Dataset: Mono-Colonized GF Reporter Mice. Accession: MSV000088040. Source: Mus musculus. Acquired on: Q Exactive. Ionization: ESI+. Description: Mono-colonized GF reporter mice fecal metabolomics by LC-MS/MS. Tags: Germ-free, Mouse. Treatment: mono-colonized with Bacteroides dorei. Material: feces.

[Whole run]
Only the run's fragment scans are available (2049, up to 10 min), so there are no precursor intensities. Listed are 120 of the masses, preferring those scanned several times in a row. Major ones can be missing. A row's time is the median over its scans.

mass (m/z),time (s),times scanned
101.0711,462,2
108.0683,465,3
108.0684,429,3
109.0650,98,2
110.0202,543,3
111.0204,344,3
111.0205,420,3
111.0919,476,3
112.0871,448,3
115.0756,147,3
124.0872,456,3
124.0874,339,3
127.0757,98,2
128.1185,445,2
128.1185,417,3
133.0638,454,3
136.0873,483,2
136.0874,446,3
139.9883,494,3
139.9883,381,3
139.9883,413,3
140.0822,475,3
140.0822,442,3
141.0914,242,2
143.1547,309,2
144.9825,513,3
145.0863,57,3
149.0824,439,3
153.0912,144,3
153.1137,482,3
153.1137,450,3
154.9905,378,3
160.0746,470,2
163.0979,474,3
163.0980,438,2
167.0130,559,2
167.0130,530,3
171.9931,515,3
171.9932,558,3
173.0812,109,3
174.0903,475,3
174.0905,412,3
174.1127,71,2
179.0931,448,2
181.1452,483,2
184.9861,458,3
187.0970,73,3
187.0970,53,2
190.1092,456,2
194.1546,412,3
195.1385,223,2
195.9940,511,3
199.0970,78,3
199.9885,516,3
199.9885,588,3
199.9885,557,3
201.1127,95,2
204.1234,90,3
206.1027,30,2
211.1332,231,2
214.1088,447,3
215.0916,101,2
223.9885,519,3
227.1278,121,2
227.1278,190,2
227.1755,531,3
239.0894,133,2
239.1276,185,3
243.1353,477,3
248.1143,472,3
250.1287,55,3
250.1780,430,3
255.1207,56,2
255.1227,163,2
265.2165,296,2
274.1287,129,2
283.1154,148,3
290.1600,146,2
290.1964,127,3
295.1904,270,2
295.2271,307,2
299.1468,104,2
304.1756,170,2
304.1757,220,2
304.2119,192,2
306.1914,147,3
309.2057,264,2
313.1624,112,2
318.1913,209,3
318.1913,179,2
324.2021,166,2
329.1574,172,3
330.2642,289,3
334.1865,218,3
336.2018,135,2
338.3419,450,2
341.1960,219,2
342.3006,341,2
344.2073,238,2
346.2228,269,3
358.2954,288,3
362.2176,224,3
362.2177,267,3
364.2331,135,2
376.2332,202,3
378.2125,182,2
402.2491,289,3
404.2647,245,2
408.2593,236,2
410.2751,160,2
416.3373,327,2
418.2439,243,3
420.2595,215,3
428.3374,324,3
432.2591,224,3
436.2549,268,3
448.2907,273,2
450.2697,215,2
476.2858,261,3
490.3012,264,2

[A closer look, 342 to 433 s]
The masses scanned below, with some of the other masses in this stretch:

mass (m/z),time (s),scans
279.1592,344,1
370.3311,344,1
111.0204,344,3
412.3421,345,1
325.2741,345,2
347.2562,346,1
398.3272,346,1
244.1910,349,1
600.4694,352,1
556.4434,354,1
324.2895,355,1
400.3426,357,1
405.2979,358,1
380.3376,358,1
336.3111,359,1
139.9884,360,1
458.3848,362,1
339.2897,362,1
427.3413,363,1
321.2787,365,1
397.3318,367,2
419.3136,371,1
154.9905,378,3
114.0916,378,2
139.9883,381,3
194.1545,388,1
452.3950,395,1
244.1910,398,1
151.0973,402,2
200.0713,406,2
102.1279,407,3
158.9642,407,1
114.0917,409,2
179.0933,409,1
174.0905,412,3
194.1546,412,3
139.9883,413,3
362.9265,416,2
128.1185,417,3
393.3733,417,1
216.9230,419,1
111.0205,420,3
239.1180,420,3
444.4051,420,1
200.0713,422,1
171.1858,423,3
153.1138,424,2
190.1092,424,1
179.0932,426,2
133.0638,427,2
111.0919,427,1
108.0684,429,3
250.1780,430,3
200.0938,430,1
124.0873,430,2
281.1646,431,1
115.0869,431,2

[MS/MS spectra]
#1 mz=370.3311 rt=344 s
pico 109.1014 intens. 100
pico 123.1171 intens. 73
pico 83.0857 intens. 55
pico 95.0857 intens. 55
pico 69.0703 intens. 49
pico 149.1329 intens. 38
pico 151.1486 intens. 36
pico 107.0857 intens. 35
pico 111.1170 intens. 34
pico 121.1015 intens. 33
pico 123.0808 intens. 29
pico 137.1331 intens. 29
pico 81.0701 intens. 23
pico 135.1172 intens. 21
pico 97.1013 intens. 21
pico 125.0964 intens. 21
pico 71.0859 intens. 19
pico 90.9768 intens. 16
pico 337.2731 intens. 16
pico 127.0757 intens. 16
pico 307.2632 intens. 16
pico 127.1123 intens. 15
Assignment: C22H44NO3+; most likely C22H40O3 as [M+NH4]+. No structure assigned.

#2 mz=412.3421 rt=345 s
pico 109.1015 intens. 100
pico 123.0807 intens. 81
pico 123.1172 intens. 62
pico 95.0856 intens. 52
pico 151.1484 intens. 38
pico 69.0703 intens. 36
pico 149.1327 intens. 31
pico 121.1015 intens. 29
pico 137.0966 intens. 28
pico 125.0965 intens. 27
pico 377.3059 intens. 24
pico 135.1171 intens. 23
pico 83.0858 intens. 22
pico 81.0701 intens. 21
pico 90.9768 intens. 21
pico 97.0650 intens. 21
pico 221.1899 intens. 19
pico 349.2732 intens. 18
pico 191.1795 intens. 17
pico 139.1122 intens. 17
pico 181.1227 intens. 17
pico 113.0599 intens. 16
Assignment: Peaks explained: 151.1484 C11H19+, 149.1327 C11H17+, 123.1172 C9H15+, 109.1015 C8H13+, 95.0856 C7H11+, 69.0703 C5H9+. Composition C24H46NO4+; not identified further. Likely class: Prenol lipids.

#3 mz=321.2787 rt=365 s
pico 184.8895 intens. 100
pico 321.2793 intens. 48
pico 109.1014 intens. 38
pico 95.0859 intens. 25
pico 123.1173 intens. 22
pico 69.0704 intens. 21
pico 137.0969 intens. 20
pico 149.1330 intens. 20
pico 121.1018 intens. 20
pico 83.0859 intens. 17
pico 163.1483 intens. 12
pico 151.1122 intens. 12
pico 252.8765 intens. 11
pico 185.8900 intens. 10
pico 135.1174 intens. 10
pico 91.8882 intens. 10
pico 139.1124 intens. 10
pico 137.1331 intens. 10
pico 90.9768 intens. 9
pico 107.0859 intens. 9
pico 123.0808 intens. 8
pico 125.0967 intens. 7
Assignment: Tentative composition C21H37O2+.

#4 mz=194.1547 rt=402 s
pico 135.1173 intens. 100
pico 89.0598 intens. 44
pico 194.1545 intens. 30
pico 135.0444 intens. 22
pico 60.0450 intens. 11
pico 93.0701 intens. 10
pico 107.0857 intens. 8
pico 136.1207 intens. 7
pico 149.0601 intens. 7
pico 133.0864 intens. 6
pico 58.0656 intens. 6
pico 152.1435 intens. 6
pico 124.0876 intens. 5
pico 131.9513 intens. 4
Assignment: C12H20NO+; most likely C12H19NO as [M+H]+. No structure assigned. A better scan would help confirm this.

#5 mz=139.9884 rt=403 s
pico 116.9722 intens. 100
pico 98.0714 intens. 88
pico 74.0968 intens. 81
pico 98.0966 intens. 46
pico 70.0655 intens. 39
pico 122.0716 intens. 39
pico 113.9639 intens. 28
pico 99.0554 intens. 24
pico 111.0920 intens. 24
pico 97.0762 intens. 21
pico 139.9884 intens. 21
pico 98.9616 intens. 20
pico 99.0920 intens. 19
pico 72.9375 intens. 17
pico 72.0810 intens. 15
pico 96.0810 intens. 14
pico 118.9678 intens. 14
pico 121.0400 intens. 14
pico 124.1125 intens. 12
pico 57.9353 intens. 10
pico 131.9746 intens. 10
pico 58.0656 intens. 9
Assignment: Reads as inorganic or metal-containing ion. A better scan would help confirm this.

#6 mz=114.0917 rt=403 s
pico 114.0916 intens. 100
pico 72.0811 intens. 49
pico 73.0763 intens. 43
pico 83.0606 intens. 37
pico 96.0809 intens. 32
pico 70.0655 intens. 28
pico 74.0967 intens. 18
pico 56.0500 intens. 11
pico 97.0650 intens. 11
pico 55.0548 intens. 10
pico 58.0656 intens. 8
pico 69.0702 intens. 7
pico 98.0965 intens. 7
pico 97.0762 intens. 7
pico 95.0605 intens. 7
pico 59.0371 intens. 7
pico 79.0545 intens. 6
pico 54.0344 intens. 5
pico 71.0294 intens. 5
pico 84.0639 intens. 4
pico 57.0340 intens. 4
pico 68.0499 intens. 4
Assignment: Precursor loses NH3 to 97.0650, H2O to 96.0809, C2H2O to 72.0811, CH3NO to 69.0702. C6H12NO+; most likely C6H11NO as [M+H]+. No structure assigned.

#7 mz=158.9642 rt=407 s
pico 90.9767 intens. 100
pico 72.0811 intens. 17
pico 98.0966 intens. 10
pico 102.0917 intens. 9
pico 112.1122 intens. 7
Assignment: Reads as salt cluster ion. A better scan would help confirm this.

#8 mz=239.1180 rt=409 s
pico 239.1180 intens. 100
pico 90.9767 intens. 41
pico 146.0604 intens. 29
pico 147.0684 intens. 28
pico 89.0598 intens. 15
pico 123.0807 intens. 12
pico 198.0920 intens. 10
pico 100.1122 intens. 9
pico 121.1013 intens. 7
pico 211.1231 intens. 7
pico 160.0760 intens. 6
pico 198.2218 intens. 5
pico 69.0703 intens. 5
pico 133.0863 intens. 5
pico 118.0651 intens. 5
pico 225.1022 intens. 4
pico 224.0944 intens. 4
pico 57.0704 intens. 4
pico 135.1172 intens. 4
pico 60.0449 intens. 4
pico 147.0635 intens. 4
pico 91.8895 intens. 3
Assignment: Precursor loses CO to 211.1231. Tentative composition C15H15N2O+. May be an in-source fragment.

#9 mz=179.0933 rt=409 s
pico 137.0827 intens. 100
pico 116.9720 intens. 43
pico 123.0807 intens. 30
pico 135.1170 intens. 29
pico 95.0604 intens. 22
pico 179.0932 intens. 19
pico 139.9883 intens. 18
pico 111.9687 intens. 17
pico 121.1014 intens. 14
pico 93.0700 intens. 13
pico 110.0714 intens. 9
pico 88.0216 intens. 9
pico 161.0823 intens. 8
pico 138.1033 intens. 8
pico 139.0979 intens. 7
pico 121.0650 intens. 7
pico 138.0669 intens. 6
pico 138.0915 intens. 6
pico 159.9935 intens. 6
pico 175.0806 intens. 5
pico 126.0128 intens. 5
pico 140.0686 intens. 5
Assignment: Precursor loses C2H2O to 137.0827. Tentative composition C8H11N4O+.

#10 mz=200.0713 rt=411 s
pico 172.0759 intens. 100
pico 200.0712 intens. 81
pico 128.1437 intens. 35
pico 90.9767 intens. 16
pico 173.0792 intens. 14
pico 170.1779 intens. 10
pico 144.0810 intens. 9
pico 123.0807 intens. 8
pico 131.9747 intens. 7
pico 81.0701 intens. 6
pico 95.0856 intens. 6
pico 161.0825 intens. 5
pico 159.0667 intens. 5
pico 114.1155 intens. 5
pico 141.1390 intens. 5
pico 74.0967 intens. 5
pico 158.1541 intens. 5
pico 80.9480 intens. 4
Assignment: Precursor loses CO to 172.0759. Low-mass fragments fit 144.0810 C10H10N+. No formula scored well. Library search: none.

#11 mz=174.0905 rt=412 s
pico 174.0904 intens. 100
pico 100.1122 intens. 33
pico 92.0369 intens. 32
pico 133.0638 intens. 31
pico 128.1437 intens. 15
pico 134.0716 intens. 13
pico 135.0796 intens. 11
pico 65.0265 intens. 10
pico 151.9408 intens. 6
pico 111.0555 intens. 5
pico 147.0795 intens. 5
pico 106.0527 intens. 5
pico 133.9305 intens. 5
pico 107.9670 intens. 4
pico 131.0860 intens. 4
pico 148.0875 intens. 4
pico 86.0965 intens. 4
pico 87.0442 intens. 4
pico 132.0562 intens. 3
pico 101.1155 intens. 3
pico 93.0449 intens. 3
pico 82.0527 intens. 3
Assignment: Precursor loses HCN to 147.0795. Low-mass fragments fit 134.0716 C7H8N3+, 132.0562 C7H6N3+, 131.0860 C10H11+, 100.1122 C6H14N+, 86.0965 C5H12N+. No formula scored well. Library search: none.

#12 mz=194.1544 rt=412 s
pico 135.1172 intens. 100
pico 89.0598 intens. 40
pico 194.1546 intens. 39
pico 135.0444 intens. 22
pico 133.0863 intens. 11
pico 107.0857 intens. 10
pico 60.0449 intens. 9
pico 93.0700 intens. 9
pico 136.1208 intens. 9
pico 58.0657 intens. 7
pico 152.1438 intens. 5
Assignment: Tentative composition C12H20NO+. A better scan would help confirm this.

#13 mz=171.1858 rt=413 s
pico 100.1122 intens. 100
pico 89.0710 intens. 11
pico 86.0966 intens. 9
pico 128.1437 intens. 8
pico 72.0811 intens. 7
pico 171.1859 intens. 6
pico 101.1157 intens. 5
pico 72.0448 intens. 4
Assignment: C10H23N2+; most likely C10H22N2 as [M+H]+. No structure assigned.

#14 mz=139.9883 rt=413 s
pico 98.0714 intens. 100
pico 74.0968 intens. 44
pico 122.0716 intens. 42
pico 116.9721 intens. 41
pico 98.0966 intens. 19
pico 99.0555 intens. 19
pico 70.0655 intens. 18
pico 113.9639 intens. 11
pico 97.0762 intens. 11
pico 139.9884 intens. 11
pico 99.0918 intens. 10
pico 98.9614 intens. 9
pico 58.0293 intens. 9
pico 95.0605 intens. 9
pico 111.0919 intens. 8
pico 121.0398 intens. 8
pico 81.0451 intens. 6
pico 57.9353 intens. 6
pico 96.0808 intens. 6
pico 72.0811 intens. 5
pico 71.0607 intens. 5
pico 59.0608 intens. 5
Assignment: No formula scored well. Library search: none.

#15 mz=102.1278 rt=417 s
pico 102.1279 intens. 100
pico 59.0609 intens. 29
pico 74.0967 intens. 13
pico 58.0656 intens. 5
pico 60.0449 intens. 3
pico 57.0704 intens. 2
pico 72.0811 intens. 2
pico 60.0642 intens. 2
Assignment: Precursor loses C2H4 to 74.0967. Composition C6H16N+; not identified further.

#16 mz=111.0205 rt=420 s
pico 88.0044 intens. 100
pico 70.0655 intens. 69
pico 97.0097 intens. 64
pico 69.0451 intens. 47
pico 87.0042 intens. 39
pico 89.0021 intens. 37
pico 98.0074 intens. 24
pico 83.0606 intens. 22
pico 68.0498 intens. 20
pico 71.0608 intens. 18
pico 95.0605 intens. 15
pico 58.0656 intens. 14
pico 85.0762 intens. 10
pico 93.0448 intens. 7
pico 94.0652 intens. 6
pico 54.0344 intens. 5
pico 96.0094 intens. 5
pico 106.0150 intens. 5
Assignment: No formula scored well. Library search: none.

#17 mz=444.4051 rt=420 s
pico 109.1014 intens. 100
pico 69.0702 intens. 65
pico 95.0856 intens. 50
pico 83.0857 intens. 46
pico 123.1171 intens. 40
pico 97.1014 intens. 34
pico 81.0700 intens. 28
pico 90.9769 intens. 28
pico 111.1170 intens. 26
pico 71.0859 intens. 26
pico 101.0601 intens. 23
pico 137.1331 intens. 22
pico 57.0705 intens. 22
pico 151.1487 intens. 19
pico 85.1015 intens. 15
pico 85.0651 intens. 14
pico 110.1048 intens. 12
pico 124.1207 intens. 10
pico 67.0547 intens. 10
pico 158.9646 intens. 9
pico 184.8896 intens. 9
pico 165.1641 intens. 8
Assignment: Fragment formulas: 109.1014 C8H13+, 69.0702 C5H9+. C26H54NO4+; most likely C26H50O4 as [M+NH4]+. No structure assigned.

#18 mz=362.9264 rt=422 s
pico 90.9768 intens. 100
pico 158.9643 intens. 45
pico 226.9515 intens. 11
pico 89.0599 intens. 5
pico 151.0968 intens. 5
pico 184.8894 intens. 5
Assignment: Reads as salt cluster ion.

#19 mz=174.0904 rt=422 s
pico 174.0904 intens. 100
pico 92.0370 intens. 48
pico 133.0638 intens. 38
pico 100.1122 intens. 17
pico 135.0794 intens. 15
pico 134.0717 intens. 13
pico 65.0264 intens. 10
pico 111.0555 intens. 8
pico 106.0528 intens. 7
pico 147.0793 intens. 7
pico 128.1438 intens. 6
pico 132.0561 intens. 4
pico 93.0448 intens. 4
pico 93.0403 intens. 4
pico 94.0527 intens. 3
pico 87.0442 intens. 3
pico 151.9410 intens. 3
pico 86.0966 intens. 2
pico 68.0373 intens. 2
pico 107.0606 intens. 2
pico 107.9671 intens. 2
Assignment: Precursor loses HCN to 147.0793. Low-mass fragments fit 134.0717 C7H8N3+, 132.0561 C7H6N3+, 100.1122 C6H14N+, 86.0966 C5H12N+. No formula scored well. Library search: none.

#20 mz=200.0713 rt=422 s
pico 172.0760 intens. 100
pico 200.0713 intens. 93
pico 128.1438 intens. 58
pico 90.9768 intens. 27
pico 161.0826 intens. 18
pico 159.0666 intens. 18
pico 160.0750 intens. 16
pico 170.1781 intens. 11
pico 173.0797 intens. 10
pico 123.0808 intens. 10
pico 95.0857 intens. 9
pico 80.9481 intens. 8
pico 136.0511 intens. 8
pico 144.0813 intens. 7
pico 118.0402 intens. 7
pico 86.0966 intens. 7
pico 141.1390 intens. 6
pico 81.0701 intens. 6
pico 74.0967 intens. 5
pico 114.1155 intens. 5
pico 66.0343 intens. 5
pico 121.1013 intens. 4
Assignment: Precursor loses CO to 172.0760. Low-mass fragments fit 159.0666 C8H7N4+, 144.0813 C10H10N+. No formula scored well. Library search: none.

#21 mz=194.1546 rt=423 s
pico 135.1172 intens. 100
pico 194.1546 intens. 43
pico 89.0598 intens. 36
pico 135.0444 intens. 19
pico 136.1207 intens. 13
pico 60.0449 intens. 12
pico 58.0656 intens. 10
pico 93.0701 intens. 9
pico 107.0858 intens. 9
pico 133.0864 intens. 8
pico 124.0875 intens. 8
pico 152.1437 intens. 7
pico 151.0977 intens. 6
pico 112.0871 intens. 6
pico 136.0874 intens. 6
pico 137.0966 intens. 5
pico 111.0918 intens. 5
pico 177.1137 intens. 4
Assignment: C12H20NO+; most likely C12H19NO as [M+H]+. No structure assigned. A better scan would help confirm this.

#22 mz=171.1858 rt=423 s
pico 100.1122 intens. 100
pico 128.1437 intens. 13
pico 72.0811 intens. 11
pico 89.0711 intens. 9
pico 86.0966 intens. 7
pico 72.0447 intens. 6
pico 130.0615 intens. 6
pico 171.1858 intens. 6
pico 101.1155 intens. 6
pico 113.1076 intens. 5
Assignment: C10H23N2+; most likely C10H22N2 as [M+H]+. No structure assigned.

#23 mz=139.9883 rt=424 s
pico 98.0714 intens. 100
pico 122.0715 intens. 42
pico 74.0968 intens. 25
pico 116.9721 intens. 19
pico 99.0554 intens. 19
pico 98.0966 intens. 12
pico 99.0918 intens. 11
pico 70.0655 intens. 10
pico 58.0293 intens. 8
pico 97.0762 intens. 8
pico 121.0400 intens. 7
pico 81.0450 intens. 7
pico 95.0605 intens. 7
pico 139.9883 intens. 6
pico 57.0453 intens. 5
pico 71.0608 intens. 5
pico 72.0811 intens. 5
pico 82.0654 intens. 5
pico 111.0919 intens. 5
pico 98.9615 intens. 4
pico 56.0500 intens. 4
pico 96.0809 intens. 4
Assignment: No formula scored well. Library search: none.

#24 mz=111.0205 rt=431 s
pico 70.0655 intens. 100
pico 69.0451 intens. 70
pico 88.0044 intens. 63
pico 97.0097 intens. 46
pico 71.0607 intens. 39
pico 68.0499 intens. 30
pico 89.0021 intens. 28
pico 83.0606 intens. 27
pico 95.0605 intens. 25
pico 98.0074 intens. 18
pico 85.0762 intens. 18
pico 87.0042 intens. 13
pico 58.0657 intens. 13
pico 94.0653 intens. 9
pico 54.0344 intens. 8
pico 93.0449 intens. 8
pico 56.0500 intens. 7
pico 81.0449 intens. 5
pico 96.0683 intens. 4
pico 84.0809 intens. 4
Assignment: No formula scored well. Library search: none.

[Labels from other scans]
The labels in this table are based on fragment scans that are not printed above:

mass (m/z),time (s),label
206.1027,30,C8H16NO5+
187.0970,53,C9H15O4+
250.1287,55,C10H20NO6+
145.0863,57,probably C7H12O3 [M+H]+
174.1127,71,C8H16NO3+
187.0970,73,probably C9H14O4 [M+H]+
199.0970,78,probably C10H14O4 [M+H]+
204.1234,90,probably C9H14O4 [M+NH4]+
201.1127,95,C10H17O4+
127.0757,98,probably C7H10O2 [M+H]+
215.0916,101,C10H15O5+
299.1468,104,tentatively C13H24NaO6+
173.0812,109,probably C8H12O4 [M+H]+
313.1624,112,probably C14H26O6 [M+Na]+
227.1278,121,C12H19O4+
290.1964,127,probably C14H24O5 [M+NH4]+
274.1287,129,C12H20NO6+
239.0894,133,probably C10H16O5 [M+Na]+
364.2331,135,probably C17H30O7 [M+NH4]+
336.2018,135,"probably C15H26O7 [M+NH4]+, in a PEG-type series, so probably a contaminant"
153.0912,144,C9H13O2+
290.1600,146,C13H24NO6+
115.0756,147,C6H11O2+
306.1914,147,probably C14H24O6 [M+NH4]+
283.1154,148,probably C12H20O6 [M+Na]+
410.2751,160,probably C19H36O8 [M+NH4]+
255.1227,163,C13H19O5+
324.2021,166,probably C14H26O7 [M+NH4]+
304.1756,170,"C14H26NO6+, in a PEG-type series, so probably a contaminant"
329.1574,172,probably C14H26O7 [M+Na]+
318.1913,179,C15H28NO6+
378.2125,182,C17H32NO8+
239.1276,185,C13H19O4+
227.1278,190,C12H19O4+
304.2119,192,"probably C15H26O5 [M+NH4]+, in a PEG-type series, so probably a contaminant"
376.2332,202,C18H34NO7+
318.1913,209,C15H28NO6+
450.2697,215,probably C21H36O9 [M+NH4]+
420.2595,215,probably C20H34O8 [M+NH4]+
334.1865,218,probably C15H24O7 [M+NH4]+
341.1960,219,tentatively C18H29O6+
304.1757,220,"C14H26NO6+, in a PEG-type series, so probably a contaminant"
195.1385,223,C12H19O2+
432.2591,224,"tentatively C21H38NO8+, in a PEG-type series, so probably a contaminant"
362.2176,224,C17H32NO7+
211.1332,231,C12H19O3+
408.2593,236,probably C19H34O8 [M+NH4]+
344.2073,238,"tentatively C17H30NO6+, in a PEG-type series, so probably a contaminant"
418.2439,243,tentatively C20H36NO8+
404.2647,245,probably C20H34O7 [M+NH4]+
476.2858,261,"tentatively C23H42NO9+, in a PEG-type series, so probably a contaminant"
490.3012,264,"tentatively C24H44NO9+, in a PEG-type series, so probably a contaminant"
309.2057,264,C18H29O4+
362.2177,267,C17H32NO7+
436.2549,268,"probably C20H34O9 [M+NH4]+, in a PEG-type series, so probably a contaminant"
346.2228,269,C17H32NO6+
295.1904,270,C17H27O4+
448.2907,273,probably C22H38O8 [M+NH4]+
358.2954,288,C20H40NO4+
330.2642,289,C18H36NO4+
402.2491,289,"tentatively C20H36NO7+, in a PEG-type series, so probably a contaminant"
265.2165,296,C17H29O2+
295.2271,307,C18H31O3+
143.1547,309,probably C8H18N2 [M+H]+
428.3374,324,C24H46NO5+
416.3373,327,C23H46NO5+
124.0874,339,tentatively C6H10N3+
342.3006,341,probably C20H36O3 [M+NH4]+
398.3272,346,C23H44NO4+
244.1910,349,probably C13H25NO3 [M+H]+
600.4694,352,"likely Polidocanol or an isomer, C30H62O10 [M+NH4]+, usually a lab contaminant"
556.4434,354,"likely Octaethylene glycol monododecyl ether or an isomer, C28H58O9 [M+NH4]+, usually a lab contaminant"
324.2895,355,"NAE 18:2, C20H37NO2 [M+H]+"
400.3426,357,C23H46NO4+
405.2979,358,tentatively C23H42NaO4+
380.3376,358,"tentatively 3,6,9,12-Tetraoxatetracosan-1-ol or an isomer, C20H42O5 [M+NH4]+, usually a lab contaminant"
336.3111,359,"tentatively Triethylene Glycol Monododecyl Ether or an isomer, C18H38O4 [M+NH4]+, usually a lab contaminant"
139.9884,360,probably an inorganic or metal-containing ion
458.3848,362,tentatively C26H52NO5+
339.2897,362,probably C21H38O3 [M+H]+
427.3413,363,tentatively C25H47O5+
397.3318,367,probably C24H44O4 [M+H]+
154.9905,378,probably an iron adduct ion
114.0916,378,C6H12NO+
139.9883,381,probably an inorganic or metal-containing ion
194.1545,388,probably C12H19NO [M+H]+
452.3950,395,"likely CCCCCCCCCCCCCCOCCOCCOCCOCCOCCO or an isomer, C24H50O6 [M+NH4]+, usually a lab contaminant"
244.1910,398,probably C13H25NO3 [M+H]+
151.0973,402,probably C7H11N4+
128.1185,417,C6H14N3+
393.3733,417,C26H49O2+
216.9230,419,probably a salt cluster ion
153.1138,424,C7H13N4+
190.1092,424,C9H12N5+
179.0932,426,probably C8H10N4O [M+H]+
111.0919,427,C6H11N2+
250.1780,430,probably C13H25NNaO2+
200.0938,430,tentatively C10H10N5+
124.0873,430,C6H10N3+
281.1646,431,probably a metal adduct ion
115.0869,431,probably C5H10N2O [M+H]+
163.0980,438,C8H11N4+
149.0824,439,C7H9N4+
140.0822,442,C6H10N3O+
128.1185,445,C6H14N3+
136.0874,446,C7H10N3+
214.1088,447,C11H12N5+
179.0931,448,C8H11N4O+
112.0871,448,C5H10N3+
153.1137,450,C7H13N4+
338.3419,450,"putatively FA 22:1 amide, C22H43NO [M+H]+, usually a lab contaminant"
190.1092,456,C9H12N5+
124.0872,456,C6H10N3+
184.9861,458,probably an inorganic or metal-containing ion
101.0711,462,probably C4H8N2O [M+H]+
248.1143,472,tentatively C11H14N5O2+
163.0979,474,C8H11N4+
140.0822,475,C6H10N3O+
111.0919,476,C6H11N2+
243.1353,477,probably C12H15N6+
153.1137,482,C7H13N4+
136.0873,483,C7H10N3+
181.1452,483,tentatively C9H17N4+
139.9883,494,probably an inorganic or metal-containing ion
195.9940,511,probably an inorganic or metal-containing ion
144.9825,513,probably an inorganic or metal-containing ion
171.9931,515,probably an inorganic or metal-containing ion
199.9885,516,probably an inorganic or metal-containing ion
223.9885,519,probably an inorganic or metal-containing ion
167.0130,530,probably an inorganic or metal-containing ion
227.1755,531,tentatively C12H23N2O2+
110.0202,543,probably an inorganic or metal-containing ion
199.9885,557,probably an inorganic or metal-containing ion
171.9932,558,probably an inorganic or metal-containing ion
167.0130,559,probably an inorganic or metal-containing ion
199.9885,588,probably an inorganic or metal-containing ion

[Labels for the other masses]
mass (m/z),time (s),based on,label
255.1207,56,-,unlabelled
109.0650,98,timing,probably [M+H-H2O]+ of the molecule that gives 127.0757 (C7H10O2)
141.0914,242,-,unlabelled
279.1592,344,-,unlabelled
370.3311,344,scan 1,probably C22H40O3 [M+NH4]+
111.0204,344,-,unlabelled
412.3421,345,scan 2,C24H46NO4+
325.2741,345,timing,probably [M+H]+ of the molecule that gives 342.3006 (C20H36O3)
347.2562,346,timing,probably [M+Na]+ of the molecule that gives 342.3006 (C20H36O3)
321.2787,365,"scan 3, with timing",probably [M+H-H2O]+ of the molecule that gives 339.2897 (C21H38O3)
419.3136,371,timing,probably [M+Na]+ of the molecule that gives 397.3318 (C24H44O4)
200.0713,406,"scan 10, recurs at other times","unlabelled (perhaps background, or a peak's tail)"
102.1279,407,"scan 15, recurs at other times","probably C6H16N+ (perhaps background, or a peak's tail)"
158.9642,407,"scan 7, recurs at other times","probably a salt cluster ion (perhaps background, or a peak's tail)"
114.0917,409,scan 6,probably C6H11NO [M+H]+
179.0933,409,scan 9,tentatively C8H11N4O+
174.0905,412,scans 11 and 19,unlabelled
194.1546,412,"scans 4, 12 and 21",probably C12H19NO [M+H]+
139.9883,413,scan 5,probably an inorganic or metal-containing ion
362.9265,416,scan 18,probably a salt cluster ion
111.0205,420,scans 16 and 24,unlabelled
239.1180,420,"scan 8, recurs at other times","tentatively C15H15N2O+ (perhaps background, or a peak's tail)"
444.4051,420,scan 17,probably C26H50O4 [M+NH4]+
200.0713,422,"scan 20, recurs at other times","unlabelled (perhaps background, or a peak's tail)"
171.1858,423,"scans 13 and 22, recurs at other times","probably C10H22N2 [M+H]+ (perhaps background, or a peak's tail)"
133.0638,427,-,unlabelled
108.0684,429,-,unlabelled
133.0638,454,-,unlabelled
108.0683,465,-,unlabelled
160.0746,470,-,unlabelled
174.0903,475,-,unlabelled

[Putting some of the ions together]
- At 98 s, 2 masses probably come from one molecule, C7H10O2: 127.0757 [M+H]+ and 109.0650 [M+H-H2O]+.
- At 341 s, 3 masses probably come from one molecule, C20H36O3: 342.3006 [M+NH4]+, 325.2741 [M+H]+ and 347.2562 [M+Na]+.
- At 362 s, 2 masses probably come from one molecule, C21H38O3: 339.2897 [M+H]+ and 321.2787 [M+H-H2O]+.
- At 367 s, 2 masses probably come from one molecule, C24H44O4: 397.3318 [M+H]+ and 419.3136 [M+Na]+.